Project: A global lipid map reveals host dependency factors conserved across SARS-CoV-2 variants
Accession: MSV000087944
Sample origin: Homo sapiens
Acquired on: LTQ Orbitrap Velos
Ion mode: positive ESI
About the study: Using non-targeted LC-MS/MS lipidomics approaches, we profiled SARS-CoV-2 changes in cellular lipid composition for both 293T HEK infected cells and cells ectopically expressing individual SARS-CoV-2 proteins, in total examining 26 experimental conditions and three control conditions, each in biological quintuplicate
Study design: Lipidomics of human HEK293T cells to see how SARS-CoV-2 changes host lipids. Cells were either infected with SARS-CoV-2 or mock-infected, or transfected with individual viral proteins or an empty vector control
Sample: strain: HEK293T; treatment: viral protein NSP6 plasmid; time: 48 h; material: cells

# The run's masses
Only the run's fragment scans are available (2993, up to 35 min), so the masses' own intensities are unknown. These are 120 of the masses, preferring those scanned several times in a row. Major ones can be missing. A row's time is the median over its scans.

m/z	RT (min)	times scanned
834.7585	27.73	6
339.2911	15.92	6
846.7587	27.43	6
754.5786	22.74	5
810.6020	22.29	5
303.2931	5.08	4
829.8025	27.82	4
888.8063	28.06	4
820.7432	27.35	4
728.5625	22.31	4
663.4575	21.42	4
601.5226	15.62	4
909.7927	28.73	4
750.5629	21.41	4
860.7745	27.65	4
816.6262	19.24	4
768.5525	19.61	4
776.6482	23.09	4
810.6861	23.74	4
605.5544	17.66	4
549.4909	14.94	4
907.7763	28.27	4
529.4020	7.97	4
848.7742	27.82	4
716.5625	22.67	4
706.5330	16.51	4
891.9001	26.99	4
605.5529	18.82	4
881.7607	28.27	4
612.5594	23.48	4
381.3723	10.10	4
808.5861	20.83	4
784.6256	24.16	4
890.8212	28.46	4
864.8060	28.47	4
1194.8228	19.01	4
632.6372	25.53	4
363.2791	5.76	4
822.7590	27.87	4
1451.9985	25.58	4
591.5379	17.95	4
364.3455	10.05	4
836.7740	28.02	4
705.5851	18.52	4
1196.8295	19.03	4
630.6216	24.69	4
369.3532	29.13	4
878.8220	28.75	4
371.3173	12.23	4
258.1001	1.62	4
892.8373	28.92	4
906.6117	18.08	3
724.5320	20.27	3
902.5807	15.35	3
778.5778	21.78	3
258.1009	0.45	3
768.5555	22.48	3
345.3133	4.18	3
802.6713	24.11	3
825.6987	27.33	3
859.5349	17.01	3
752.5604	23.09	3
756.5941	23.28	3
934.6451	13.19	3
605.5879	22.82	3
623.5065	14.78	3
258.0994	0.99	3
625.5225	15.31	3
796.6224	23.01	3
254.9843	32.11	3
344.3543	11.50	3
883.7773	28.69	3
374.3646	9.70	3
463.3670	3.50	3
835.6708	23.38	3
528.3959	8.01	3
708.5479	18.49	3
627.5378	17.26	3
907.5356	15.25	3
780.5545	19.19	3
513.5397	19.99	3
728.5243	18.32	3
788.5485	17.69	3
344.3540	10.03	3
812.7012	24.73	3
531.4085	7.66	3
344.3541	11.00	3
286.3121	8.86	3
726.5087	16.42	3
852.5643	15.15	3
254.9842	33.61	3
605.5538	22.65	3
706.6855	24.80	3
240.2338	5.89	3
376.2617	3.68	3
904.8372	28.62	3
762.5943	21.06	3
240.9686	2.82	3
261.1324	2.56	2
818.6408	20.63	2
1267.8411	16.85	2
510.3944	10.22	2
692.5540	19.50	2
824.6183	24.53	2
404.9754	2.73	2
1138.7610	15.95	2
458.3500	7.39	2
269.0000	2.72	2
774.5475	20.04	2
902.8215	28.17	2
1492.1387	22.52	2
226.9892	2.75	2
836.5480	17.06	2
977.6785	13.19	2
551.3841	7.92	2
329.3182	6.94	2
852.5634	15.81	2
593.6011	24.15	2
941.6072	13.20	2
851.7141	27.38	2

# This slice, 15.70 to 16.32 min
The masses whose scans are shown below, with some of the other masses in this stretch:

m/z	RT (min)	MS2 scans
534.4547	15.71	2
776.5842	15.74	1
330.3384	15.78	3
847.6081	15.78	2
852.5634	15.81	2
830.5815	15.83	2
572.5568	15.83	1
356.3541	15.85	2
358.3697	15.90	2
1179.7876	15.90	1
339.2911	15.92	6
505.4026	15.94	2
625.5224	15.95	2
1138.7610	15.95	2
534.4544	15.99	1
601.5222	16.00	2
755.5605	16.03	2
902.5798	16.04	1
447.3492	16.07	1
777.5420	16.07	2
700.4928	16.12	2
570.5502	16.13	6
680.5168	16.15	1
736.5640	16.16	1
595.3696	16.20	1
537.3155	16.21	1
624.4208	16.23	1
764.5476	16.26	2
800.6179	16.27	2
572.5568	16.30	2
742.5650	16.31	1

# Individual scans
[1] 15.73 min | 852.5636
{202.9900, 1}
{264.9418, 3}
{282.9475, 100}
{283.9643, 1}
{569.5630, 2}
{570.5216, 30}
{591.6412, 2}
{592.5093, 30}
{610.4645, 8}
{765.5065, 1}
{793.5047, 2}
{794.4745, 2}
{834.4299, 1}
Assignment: Best ion formula, uncertain: C43H83NO13P+. A better scan would help confirm this.

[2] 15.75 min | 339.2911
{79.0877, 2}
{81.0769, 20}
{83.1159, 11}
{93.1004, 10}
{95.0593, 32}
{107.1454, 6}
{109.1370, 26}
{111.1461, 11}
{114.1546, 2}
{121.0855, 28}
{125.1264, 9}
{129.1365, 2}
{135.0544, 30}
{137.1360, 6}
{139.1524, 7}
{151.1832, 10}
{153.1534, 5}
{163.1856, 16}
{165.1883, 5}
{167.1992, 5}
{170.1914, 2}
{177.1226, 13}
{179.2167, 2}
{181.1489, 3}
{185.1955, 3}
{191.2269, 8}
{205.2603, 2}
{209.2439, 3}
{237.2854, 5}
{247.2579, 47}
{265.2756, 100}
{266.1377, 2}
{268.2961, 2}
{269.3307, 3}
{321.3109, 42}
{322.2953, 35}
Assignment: The ion is C21H39O3+. A better scan would help confirm this. Some main peaks are unassigned, so the spectrum may be mixed.

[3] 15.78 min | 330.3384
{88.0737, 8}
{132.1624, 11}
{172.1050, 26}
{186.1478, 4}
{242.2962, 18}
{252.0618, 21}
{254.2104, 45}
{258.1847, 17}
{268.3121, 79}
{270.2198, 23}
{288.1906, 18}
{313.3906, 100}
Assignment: Best ion formula, uncertain: C20H44NO2+. Some main peaks are unassigned, so the spectrum may be mixed.

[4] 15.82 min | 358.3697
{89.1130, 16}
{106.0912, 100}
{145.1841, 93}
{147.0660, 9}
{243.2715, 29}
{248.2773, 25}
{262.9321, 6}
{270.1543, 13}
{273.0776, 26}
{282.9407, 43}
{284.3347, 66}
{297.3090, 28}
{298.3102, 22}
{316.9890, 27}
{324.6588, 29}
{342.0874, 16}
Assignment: Best ion formula, uncertain: C22H48NO2+. Some main peaks are unassigned, so the spectrum may be mixed.

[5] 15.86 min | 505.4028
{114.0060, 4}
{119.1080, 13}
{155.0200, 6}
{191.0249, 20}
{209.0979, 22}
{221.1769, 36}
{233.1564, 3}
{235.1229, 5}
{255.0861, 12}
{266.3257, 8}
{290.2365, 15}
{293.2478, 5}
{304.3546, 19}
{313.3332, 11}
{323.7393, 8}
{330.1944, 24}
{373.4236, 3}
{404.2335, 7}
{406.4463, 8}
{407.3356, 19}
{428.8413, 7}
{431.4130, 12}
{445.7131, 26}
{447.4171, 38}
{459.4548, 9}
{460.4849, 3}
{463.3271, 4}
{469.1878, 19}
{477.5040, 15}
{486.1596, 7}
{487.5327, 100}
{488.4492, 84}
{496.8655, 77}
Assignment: Best ion formula, uncertain: C30H53N2O4+. A better scan would help confirm this. Some main peaks are unassigned, so the spectrum may be mixed.

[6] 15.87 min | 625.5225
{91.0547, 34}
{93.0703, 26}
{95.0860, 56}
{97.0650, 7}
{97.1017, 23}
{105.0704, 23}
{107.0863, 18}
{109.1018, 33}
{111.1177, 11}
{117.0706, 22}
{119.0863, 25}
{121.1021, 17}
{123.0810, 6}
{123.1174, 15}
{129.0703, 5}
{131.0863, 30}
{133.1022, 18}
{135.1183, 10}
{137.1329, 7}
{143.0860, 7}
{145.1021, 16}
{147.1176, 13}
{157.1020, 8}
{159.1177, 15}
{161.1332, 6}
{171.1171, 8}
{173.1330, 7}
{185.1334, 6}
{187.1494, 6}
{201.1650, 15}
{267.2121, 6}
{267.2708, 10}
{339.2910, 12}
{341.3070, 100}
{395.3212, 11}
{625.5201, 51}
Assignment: Best ion formula, uncertain: C41H69O4+.
Annotated peaks: 91.0547 C7H7+; 93.0703 C7H9+; 95.0860 C7H11+; 97.0650 C6H9O+; 97.1017 C7H13+; 105.0704 C8H9+; 107.0863 C8H11+; 109.1018 C8H13+; 111.1177 C8H15+; 117.0706 C9H9+; 119.0863 C9H11+; 121.1021 C9H13+; 123.0810 C8H11O+; 123.1174 C9H15+; 129.0703 C10H9+; 131.0863 C10H11+; 133.1022 C10H13+; 135.1183 C10H15+; 137.1329 C10H17+; 143.0860 C11H11+; 145.1021 C11H13+; 147.1176 C11H15+; 157.1020 C12H13+; 159.1177 C12H15+; 161.1332 C12H17+; 171.1171 C13H15+; 173.1330 C13H17+; 185.1334 C14H17+; 187.1494 C14H19+; 201.1650 C15H21+; 267.2121 C20H27+; 339.2910 C21H39O3+; 341.3070 C21H41O3+; 625.5201 precursor

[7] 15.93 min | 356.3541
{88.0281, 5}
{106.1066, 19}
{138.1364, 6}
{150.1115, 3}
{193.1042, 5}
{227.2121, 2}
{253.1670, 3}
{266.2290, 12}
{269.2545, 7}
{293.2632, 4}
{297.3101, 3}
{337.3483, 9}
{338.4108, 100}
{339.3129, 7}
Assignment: The ion is C22H46NO2+. Some main peaks are unassigned, so the spectrum may be mixed.

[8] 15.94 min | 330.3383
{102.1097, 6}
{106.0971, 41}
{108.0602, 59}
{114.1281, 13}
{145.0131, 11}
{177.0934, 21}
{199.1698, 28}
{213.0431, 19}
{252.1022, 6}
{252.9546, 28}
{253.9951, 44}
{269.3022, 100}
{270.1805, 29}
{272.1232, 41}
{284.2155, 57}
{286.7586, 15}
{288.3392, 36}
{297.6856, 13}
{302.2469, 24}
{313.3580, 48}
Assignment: Best ion formula, uncertain: C20H44NO2+. Some main peaks are unassigned, so the spectrum may be mixed.

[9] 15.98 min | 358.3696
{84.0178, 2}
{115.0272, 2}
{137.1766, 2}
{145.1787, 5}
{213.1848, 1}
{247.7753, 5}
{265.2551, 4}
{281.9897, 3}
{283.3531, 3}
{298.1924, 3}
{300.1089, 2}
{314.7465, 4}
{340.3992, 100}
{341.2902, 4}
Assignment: Best ion formula, uncertain: C22H48NO2+.

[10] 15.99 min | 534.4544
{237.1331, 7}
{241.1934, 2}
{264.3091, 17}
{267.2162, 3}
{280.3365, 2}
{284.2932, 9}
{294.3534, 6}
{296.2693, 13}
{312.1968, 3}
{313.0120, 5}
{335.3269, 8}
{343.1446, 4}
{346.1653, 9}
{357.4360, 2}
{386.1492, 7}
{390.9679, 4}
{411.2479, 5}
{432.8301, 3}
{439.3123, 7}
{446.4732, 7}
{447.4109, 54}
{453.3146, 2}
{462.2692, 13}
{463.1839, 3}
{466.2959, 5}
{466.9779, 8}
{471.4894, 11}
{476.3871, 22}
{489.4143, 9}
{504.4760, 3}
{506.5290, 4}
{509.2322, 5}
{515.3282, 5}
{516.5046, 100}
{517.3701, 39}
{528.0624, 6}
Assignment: Best ion formula, uncertain: C33H60NO4+. A better scan would help confirm this. Some main peaks are unassigned, so the spectrum may be mixed.

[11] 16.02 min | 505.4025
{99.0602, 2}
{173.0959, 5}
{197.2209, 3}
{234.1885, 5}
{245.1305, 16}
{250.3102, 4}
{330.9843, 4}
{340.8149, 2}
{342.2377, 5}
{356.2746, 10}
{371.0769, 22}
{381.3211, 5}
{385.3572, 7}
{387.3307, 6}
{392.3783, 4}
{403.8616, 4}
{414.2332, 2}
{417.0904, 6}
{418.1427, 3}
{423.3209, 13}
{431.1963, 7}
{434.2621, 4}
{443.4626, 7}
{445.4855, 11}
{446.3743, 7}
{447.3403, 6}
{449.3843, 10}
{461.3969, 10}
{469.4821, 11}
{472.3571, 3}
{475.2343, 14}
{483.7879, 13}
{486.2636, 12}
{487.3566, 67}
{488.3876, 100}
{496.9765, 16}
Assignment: Best ion formula, uncertain: C30H53N2O4+. A better scan would help confirm this. Some main peaks are unassigned, so the spectrum may be mixed.

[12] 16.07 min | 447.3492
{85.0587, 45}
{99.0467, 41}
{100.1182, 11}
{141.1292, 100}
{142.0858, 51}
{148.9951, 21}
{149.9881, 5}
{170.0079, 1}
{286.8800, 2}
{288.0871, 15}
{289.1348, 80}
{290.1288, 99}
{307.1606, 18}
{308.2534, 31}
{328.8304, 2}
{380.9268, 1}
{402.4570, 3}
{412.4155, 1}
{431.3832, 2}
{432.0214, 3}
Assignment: Best ion formula, uncertain: C28H47O4+. A better scan would help confirm this. Some main peaks are unassigned, so the spectrum may be mixed.

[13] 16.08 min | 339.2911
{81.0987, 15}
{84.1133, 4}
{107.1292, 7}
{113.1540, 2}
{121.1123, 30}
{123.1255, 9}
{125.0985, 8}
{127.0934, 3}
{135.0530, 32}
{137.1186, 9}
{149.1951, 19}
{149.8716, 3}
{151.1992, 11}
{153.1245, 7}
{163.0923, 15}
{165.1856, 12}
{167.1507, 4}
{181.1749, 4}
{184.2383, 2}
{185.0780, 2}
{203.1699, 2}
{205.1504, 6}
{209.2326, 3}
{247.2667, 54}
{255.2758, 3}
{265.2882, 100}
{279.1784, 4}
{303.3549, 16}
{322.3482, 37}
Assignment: Best ion formula, uncertain: C21H39O3+. A better scan would help confirm this. Some main peaks are unassigned, so the spectrum may be mixed.

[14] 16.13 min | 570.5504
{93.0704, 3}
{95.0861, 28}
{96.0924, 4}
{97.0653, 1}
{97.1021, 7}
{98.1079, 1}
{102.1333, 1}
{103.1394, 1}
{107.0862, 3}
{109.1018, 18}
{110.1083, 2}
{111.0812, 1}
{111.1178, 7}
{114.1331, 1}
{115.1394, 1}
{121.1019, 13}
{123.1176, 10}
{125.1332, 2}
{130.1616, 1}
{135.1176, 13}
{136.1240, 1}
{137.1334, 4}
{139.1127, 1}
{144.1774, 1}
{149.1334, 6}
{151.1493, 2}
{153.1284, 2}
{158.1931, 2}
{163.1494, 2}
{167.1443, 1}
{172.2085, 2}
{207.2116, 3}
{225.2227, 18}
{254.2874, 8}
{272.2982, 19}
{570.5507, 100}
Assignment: Fragments with one fitting formula: 163.1494 C12H19+, 153.1284 C10H17O+, 151.1493 C11H19+, 149.1334 C11H17+, 137.1334 C10H17+, 135.1176 C10H15+, 125.1332 C9H17+, 123.1176 C9H15+, 121.1019 C9H13+, 111.1178 C8H15+, 109.1018 C8H13+, 107.0862 C8H11+, 97.1021 C7H13+, 95.0861 C7H11+, 93.0704 C7H9+.

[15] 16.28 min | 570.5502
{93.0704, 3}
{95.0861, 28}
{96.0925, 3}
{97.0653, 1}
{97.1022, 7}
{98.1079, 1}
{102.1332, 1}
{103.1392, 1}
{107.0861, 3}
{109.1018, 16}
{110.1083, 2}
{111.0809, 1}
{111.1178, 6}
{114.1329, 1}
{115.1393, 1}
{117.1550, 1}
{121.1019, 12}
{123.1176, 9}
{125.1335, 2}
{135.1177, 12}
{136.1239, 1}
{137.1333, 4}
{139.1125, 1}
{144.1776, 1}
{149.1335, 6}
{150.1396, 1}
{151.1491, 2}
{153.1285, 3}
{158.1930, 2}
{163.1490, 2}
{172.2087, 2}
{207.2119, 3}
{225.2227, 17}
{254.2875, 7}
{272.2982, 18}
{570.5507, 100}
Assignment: Fragments with one fitting formula: 163.1490 C12H19+, 153.1285 C10H17O+, 151.1491 C11H19+, 149.1335 C11H17+, 137.1333 C10H17+, 135.1177 C10H15+, 125.1335 C9H17+, 123.1176 C9H15+, 121.1019 C9H13+, 111.1178 C8H15+, 109.1018 C8H13+, 107.0861 C8H11+, 97.1022 C7H13+, 95.0861 C7H11+, 93.0704 C7H9+.

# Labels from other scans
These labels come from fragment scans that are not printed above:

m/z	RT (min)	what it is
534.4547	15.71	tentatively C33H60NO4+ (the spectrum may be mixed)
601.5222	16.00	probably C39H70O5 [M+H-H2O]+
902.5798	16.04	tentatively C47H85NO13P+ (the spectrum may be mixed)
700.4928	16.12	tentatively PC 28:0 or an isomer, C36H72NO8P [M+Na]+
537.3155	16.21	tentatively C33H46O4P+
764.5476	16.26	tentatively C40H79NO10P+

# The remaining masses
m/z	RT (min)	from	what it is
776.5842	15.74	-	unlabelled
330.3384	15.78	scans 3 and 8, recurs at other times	tentatively C20H44NO2+ (the spectrum may be mixed) (perhaps background, or a peak's tail)
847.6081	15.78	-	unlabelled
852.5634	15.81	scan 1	tentatively C43H83NO13P+
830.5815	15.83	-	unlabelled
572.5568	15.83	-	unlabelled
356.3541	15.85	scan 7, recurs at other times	probably C22H46NO2+ (the spectrum may be mixed) (perhaps background, or a peak's tail)
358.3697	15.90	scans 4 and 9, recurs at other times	tentatively C22H48NO2+ (the spectrum may be mixed) (perhaps background, or a peak's tail)
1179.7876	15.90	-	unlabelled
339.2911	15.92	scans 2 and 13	probably C21H39O3+ (the spectrum may be mixed)
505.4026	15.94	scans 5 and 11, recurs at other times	tentatively C30H53N2O4+ (the spectrum may be mixed) (perhaps background, or a peak's tail)
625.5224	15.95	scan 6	tentatively C41H69O4+
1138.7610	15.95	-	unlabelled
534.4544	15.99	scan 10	tentatively C33H60NO4+ (the spectrum may be mixed)
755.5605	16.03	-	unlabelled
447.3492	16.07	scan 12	tentatively C28H47O4+ (the spectrum may be mixed)
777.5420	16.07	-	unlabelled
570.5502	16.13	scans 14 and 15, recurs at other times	unlabelled (perhaps background, or a peak's tail)
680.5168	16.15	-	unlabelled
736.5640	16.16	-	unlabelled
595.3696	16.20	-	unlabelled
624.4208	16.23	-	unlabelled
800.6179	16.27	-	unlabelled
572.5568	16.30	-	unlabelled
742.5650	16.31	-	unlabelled